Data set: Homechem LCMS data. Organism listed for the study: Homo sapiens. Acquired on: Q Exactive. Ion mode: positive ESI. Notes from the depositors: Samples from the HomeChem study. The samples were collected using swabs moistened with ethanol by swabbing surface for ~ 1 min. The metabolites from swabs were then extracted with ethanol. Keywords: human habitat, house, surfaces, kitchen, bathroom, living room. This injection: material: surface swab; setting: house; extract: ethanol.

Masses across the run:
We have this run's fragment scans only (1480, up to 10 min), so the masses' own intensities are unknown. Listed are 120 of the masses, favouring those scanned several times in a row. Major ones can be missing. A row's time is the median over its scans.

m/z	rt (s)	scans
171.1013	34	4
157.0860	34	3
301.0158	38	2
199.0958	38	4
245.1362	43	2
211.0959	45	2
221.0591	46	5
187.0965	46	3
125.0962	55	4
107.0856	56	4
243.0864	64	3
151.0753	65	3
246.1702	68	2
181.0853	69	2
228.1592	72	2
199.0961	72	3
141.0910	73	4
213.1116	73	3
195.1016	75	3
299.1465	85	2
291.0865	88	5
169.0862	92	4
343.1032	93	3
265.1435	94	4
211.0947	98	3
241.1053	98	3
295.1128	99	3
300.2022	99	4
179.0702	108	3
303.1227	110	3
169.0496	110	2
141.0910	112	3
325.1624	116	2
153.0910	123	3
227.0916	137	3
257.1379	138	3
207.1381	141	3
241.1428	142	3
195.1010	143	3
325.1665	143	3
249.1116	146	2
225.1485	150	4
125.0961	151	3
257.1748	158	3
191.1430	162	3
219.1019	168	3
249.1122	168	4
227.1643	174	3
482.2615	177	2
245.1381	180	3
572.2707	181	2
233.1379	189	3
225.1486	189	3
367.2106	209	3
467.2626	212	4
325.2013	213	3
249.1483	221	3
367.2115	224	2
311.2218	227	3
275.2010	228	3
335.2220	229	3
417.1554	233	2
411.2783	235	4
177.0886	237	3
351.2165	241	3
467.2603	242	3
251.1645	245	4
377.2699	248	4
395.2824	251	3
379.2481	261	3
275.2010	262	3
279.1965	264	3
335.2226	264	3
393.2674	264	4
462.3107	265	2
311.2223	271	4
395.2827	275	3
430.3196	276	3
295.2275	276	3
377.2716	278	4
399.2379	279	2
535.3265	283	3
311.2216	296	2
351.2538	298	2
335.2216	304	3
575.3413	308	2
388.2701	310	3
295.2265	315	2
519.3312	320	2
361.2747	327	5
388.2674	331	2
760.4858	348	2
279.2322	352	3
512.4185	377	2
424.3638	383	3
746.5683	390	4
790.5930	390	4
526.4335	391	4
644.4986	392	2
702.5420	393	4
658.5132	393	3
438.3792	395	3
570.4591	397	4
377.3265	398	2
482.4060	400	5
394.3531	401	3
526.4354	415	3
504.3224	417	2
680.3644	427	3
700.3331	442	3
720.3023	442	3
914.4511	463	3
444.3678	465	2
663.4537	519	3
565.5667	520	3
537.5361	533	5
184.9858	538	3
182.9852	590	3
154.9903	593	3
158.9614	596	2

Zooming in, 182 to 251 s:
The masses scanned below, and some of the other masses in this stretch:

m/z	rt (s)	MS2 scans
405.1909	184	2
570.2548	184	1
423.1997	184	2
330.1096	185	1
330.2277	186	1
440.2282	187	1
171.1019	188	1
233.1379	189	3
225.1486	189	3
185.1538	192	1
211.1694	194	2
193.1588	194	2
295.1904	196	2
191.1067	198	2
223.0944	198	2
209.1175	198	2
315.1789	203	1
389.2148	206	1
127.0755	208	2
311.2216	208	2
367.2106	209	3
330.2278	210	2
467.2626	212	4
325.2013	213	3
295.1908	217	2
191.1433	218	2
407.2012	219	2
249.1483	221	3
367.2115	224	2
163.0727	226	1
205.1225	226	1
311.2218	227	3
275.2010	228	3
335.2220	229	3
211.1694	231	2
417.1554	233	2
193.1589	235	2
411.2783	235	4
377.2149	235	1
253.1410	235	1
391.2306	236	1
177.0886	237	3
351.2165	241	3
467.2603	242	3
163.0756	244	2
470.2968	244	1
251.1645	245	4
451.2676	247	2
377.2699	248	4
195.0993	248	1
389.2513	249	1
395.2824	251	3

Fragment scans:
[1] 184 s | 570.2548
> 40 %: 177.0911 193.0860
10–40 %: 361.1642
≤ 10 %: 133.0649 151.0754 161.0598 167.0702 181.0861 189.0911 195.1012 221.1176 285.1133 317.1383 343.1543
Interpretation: [M+NH4]+ of C27H36O12; a weak lead is COc1cc(C2Oc3c(OC)cc(CCCO)cc3C2COC2OC(CO)C(O)C(O)C2O)cc(OC)c1O or something close to it. Likely class: 2-arylbenzofuran flavonoids.
Peaks:
  m/z 161.0598 C10H9O2+
  m/z 167.0702 C9H11O3+
  m/z 177.0911 C11H13O2+
  m/z 181.0861 C10H13O3+
  m/z 189.0911 C12H13O2+
  m/z 193.0860 C11H13O3+
  m/z 195.1012 C11H15O3+
  m/z 221.1176 C13H17O3+
  m/z 361.1642 C20H25O6+
Structure candidates for C27H36O12 [M+NH4]+, most likely first:
  COc1cc(C2Oc3c(OC)cc(CCCO)cc3C2COC2OC(CO)C(O)C(O)C2O)cc(OC)c1O (0.25)
  not listed (0.75)

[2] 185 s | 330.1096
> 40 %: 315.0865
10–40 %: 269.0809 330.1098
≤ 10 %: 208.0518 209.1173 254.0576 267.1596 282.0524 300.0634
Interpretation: Likely metal adduct ion.

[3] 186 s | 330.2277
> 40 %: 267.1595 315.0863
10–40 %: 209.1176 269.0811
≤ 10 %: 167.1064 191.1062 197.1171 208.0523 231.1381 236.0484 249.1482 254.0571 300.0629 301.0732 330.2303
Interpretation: The ion is C17H32NO5+. A better scan would help confirm this. Some main peaks are unassigned, so the spectrum may be mixed.

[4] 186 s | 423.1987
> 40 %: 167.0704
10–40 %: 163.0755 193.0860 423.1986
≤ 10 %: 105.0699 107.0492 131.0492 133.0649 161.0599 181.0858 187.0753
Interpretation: Ion formula probably C20H32NaO8+. A better scan would help confirm this.
Peaks:
  m/z 107.0492 C7H7O+
  m/z 131.0492 C9H7O+
  m/z 133.0649 C9H9O+
  m/z 161.0599 C10H9O2+
  m/z 163.0755 C10H11O2+
  m/z 167.0704 C9H11O3+
  m/z 181.0858 C10H13O3+
  m/z 193.0860 C11H13O3+
  m/z 423.1986 C20H32NaO8+ (precursor)

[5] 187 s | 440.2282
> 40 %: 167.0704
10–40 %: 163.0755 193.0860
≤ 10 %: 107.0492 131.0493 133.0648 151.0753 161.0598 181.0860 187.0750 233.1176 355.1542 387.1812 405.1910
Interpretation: Tentatively 5,5'-Dimethoxysecoisolariciresinol, COc1cc(CC(CO)C(CO)Cc2cc(OC)c(O)c(OC)c2)cc(OC)c1O (C22H30O8, [M+NH4]+). Likely class: Dibenzylbutane lignans.
Peaks:
  m/z 107.0492 C7H7O+
  m/z 131.0493 C9H7O+
  m/z 133.0648 C9H9O+
  m/z 161.0598 C10H9O2+
  m/z 163.0755 C10H11O2+
  m/z 167.0704 C9H11O3+
  m/z 181.0860 C10H13O3+
  m/z 193.0860 C11H13O3+
  m/z 355.1542 C21H23O5+
  m/z 405.1910 C22H29O7+ (H2O + NH3 lost)
Structure candidates for C22H30O8 [M+NH4]+, most likely first:
  5,5'-Dimethoxysecoisolariciresinol, COc1cc(CC(CO)C(CO)Cc2cc(OC)c(O)c(OC)c2)cc(OC)c1O (0.54)
  not listed (0.46)

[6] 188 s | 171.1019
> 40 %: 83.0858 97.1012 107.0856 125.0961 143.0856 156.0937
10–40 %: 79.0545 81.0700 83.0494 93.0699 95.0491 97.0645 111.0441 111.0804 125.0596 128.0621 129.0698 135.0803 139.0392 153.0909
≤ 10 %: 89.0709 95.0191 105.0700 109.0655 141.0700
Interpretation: Likely formula C9H14O3 ([M+H]+, ion C9H15O3+).
Peaks:
  m/z 79.0545 C6H7+ (C3H8O3 lost)
  m/z 81.0700 C6H9+ (C3H6O3 lost)
  m/z 83.0494 C5H7O+ (C4H8O2 lost)
  m/z 83.0858 C6H11+ (C3H4O3 lost)
  m/z 93.0699 C7H9+ (C2H6O3 lost)
  m/z 95.0491 C6H7O+ (C3H8O2 lost)
  m/z 97.0645 C6H9O+ (C3H6O2 lost)
  m/z 97.1012 C7H13+ (C2H2O3 lost)
  m/z 105.0700 C8H9+
  m/z 107.0856 C8H11+ (CH2O2 + H2O lost)
  m/z 109.0655 C7H9O+ (C2H6O2 lost)
  m/z 111.0441 C6H7O2+ (C3H8O lost)
  m/z 111.0804 C7H11O+ (C2H4O2 lost)
  m/z 125.0596 C7H9O2+ (C2H6O lost)
  m/z 135.0803 C9H11O+ (2 H2O lost)
  m/z 153.0909 C9H13O2+ (H2O lost)

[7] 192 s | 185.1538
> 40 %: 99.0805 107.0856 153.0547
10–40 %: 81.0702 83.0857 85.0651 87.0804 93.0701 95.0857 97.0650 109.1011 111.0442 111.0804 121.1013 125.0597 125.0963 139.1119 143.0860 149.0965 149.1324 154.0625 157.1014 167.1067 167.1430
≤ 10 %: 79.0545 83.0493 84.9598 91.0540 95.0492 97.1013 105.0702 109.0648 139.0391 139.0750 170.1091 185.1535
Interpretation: Likely formula C11H20O2 ([M+H]+, ion C11H21O2+).
Peaks:
  m/z 79.0545 C6H7+
  m/z 81.0702 C6H9+ (C5H12O2 lost)
  m/z 83.0493 C5H7O+ (C6H14O lost)
  m/z 83.0857 C6H11+ (C5H10O2 lost)
  m/z 85.0651 C5H9O+ (C6H12O lost)
  m/z 87.0804 C5H11O+ (C6H10O lost)
  m/z 91.0540 C7H7+
  m/z 93.0701 C7H9+
  m/z 95.0492 C6H7O+
  m/z 95.0857 C7H11+ (C4H10O2 lost)
  m/z 97.0650 C6H9O+ (C5H12O lost)
  m/z 97.1013 C7H13+ (C4H8O2 lost)
  m/z 99.0805 C6H11O+ (C5H10O lost)
  m/z 105.0702 C8H9+
  m/z 107.0856 C8H11+
  m/z 109.1011 C8H13+ (C3H8O2 lost)
  m/z 111.0804 C7H11O+ (C4H10O lost)
  m/z 139.1119 C9H15O+ (C2H6O lost)
  m/z 149.1324 C11H17+ (2 H2O lost)
  m/z 167.1430 C11H19O+ (H2O lost)
  m/z 185.1535 C11H21O2+ (precursor)

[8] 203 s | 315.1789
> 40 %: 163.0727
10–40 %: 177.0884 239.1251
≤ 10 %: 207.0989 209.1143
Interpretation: Ion formula probably C16H27O6+. A better scan would help confirm this. Some main peaks are unassigned, so the spectrum may be mixed.

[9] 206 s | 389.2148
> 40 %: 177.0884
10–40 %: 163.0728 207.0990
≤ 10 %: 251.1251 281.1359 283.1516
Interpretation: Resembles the [M+H]+ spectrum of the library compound (COCN(CO)c1nc(N(COC)COC)nc(N(COC)COC)n1, m/z 377.2143); the precursor differs by +C. (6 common, 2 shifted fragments) Ion C15H29N6O6+, neutral C15H28N6O6.
Peaks:
  m/z 163.0728 C6H7N6+
  m/z 177.0884 C7H9N6+
  m/z 207.0990 C8H11N6O+
  m/z 251.1251 C9H19N2O6+ (C6H10N4 lost)
  m/z 283.1516 C11H19N6O3+ (C4H10O3 lost)

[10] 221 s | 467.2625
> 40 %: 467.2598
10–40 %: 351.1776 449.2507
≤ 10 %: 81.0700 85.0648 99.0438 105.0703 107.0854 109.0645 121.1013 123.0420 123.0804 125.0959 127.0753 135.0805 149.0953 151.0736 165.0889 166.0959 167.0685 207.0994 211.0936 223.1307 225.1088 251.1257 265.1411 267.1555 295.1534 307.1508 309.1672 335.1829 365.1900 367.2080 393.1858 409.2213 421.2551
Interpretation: Likely formula C23H40O8 ([M+Na]+, ion C23H40NaO8+).
Peaks:
  m/z 81.0700 C6H9+
  m/z 85.0648 C5H9O+
  m/z 99.0438 C5H7O2+
  m/z 105.0703 C8H9+
  m/z 107.0854 C8H11+
  m/z 109.0645 C7H9O+
  m/z 123.0420 C5H8NaO2+
  m/z 123.0804 C8H11O+
  m/z 127.0753 C7H11O2+
  m/z 135.0805 C9H11O+
  m/z 149.0953 C10H13O+
  m/z 151.0736 C7H12NaO2+
  m/z 165.0889 C8H14NaO2+
  m/z 167.0685 C7H12NaO3+
  m/z 207.0994 C10H16NaO3+
  m/z 211.0936 C9H16NaO4+
  m/z 223.1307 C11H20NaO3+
  m/z 251.1257 C12H20NaO4+
  m/z 265.1411 C13H22NaO4+
  m/z 295.1534 C16H23O5+
  m/z 307.1508 C15H24NaO5+ (C8H16O3 lost)
  m/z 309.1672 C15H26NaO5+ (C8H14O3 lost)
  m/z 335.1829 C17H28NaO5+ (C6H12O3 lost)
  m/z 351.1776 C17H28NaO6+ (C6H12O2 lost)
  m/z 367.2080 C18H32NaO6+ (C5H8O2 lost)
  m/z 421.2551 C22H38NaO6+ (CH2O2 lost)
  m/z 449.2507 C23H38NaO7+ (H2O lost)
  m/z 467.2598 C23H40NaO8+ (precursor)

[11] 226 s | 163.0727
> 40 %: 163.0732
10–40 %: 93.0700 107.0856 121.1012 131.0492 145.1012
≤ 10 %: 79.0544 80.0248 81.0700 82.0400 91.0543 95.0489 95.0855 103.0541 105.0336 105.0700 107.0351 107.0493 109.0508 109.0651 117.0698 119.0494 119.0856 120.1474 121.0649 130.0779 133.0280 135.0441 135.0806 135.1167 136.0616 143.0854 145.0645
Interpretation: Low-mass fragments fit 121.0649 C8H9O+, 109.0508 C4H5N4+, 107.0856 C8H11+, 107.0493 C7H7O+, 107.0351 C4H3N4+, 93.0700 C7H9+, 91.0543 C7H7+, 82.0400 C3H4N3+, 81.0700 C6H9+, 79.0544 C6H7+.

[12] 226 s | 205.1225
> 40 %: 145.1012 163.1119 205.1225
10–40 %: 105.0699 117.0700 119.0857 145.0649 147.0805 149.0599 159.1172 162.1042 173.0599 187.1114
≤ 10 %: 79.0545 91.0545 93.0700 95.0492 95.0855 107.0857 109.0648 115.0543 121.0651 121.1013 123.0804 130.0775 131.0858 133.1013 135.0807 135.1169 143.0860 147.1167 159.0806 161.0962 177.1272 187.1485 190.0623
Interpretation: The ion is C13H17O2+.
Peaks:
  m/z 91.0545 C7H7+ (C6H10O2 lost)
  m/z 93.0700 C7H9+ (C6H8O2 lost)
  m/z 95.0492 C6H7O+ (C7H10O lost)
  m/z 95.0855 C7H11+ (C6H6O2 lost)
  m/z 105.0699 C8H9+ (C5H8O2 lost)
  m/z 107.0857 C8H11+ (C5H6O2 lost)
  m/z 109.0648 C7H9O+ (C6H8O lost)
  m/z 115.0543 C9H7+ (C4H10O2 lost)
  m/z 117.0700 C9H9+ (C4H8O2 lost)
  m/z 119.0857 C9H11+ (C4H6O2 lost)
  m/z 121.0651 C8H9O+ (C5H8O lost)
  m/z 123.0804 C8H11O+ (C5H6O lost)
  m/z 131.0858 C10H11+ (C3H6O2 lost)
  m/z 135.0807 C9H11O+ (C4H6O lost)
  m/z 135.1169 C10H15+ (C3H2O2 lost)
  m/z 143.0860 C11H11+ (C2H6O2 lost)
  m/z 145.0649 C10H9O+ (C3H8O lost)
  m/z 145.1012 C11H13+ (C2H4O2 lost)
  m/z 147.0805 C10H11O+ (C3H6O lost)
  m/z 147.1167 C11H15+ (C2H2O2 lost)
  m/z 149.0599 C9H9O2+ (C4H8 lost)
  m/z 159.0806 C11H11O+ (C2H6O lost)
  m/z 159.1172 C12H15+ (CH2O2 lost)
  m/z 161.0962 C11H13O+ (C2H4O lost)
  m/z 162.1042 C11H14O+•
  m/z 163.1119 C11H15O+ (C2H2O lost)
  m/z 177.1272 C12H17O+ (CO lost)
  m/z 187.1114 C13H15O+ (H2O lost)
  m/z 205.1225 C13H17O2+ (precursor)

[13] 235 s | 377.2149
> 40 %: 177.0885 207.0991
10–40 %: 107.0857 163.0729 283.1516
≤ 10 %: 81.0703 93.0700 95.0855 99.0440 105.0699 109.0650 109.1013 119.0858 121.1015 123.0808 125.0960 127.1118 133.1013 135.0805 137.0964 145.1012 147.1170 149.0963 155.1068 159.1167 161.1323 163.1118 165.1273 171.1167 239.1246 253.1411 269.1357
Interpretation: C14H28N6O6, [M+H]+: COCN(CO)c1nc(N(COC)COC)nc(N(COC)COC)n1 or an isomer (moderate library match).
Peaks:
  m/z 81.0703 C6H9+
  m/z 93.0700 C7H9+
  m/z 95.0855 C7H11+
  m/z 99.0440 C5H7O2+
  m/z 105.0699 C8H9+
  m/z 107.0857 C8H11+
  m/z 109.0650 C7H9O+
  m/z 109.1013 C8H13+
  m/z 119.0858 C9H11+
  m/z 123.0808 C8H11O+
  m/z 133.1013 C10H13+
  m/z 135.0805 C9H11O+
  m/z 149.0963 C10H13O+
  m/z 163.0729 C6H7N6+
  m/z 177.0885 C7H9N6+
  m/z 207.0991 C8H11N6O+
  m/z 239.1246 C8H19N2O6+ (C6H10N4 lost)
  m/z 283.1516 C11H19N6O3+

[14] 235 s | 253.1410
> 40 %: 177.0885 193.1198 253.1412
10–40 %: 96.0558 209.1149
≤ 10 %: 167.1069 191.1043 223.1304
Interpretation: Ion formula probably C12H22NaO4+. This spectrum alone may not be enough to confirm it.
Peaks:
  m/z 167.1069 C10H15O2+
  m/z 177.0885 C9H14NaO2+ (C3H8O2 lost)
  m/z 191.1043 C10H16NaO2+ (C2H6O2 lost)
  m/z 193.1198 C10H18NaO2+ (C2H4O2 lost)
  m/z 209.1149 C10H18NaO3+ (C2H4O lost)
  m/z 253.1412 C12H22NaO4+ (precursor)

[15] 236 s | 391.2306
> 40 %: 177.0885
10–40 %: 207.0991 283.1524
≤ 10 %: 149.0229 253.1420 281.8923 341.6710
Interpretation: Best structure, with high confidence: Hexa(methoxymethyl)melamine, COCN(COC)c1nc(N(COC)COC)nc(N(COC)COC)n1 (C15H30N6O6, [M+H]+). Likely class: Organonitrogen compounds.
Peaks:
  m/z 149.0229 C8H5O3+
  m/z 177.0885 C7H9N6+
  m/z 207.0991 C8H11N6O+
  m/z 283.1524 C13H21N3O4+•
Structure candidates for C15H30N6O6 [M+H]+, most likely first:
  Hexa(methoxymethyl)melamine, COCN(COC)c1nc(N(COC)COC)nc(N(COC)COC)n1 (0.93)
  not listed (0.07)

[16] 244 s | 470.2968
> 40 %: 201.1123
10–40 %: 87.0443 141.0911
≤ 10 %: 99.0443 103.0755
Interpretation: Candidate ion formulas, none certain: C21H44NO10+, score 0.82. The first would be C21H40O10 as [M+NH4]+. Assuming C21H44NO10+: fragments: 201.1123 C10H17O4+, 141.0911 C8H13O2+, 103.0755 C5H11O2+, 99.0443 C5H7O2+, 87.0443 C4H7O2+.

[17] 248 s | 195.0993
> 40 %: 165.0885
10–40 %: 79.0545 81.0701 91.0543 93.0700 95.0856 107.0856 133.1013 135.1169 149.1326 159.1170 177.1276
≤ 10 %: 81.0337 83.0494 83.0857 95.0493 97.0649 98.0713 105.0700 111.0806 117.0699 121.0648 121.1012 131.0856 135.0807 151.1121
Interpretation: Likely formula C9H16O3 ([M+Na]+, ion C9H16NaO3+).
Peaks:
  m/z 79.0545 C6H7+
  m/z 81.0337 C5H5O+
  m/z 81.0701 C6H9+ (C3H7NaO3 lost)
  m/z 83.0494 C5H7O+ (C4H9NaO2 lost)
  m/z 83.0857 C6H11+ (C3H5NaO3 lost)
  m/z 91.0543 C7H7+
  m/z 93.0700 C7H9+
  m/z 95.0856 C7H11+ (C2H5NaO3 lost)
  m/z 97.0649 C6H9O+ (C3H7NaO2 lost)
  m/z 105.0700 C8H9+
  m/z 107.0856 C8H11+
  m/z 111.0806 C7H11O+ (C2H5NaO2 lost)
  m/z 117.0699 C9H9+
  m/z 121.0648 C8H9O+
  m/z 135.0807 C9H11O+
  m/z 165.0885 C8H14NaO2+ (CH2O lost)

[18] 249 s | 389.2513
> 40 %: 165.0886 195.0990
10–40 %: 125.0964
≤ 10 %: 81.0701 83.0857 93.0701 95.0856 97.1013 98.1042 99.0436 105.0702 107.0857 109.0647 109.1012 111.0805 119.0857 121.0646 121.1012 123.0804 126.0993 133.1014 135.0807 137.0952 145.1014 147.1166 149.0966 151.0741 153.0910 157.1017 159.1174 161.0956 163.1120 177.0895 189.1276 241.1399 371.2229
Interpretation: Low-mass fragments fit 163.1120 C11H15O+, 159.1174 C12H15+, 133.1014 C10H13+, 123.0804 C8H11O+, 119.0857 C9H11+, 109.1012 C8H13+, 109.0647 C7H9O+, 107.0857 C8H11+, 97.1013 C7H13+, 93.0701 C7H9+, 81.0701 C6H9+. Candidate ion formulas, none certain: C18H38NaO7+, score 0.10.

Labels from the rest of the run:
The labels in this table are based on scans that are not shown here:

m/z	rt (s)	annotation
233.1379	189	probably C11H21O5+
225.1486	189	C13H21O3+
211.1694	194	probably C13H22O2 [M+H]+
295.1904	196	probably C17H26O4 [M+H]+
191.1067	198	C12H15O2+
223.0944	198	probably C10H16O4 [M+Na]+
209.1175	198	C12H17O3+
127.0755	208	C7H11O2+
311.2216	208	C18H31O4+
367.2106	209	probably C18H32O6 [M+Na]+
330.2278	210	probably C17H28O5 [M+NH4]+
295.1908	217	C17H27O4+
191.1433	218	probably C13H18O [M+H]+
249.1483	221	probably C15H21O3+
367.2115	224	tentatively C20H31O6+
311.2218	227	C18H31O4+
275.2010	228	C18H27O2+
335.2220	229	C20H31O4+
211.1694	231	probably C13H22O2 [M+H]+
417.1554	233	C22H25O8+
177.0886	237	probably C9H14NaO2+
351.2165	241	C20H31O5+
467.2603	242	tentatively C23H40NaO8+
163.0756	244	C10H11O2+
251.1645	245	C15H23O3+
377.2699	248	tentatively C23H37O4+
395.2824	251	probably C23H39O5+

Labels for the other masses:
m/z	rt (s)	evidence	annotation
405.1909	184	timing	probably [M+H-H2O]+ of the molecule that gives 440.2282 (tentatively 5,5'-Dimethoxysecoisolariciresinol)
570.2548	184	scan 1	tentatively COc1cc(C2Oc3c(OC)cc(CCCO)cc3C2COC2OC(CO)C(O)C(O)C2O)cc(OC)c1O or an isomer, C27H36O12 [M+NH4]+
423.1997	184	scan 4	tentatively C20H32NaO8+
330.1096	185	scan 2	probably a metal adduct ion
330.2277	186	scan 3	probably C17H32NO5+ (the spectrum may be mixed)
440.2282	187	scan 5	tentatively 5,5'-Dimethoxysecoisolariciresinol, C22H30O8 [M+NH4]+
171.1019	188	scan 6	probably C9H14O3 [M+H]+
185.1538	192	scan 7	probably C11H20O2 [M+H]+
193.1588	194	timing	probably [M+H-H2O]+ of the molecule that gives 211.1694 (C13H22O2)
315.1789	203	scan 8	tentatively C16H27O6+ (the spectrum may be mixed)
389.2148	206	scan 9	probably C15H28N6O6 [M+H]+
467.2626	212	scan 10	probably C23H40O8 [M+Na]+
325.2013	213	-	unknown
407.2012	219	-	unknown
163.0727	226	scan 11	unknown
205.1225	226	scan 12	C13H17O2+
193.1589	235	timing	probably [M+H-H2O]+ of the molecule that gives 211.1694 (C13H22O2)
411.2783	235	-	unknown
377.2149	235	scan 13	tentatively COCN(CO)c1nc(N(COC)COC)nc(N(COC)COC)n1 or an isomer, C14H28N6O6 [M+H]+, usually a lab contaminant
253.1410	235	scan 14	tentatively C12H22NaO4+
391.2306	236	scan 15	Hexa(methoxymethyl)melamine, C15H30N6O6 [M+H]+, usually a lab contaminant
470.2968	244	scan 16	unknown
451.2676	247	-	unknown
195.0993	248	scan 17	probably C9H16O3 [M+Na]+
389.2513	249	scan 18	unknown

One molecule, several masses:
- At 187 s, 2 masses probably come from one molecule, tentatively 5,5'-Dimethoxysecoisolariciresinol (C22H30O8): 440.2282 [M+NH4]+ and 405.1909 [M+H-H2O]+.
- At 194 s, 2 masses probably come from one molecule, C13H22O2: 211.1694 [M+H]+ and 193.1588 [M+H-H2O]+.
- At 231 s, 2 masses probably come from one molecule, C13H22O2: 211.1694 [M+H]+ and 193.1589 [M+H-H2O]+.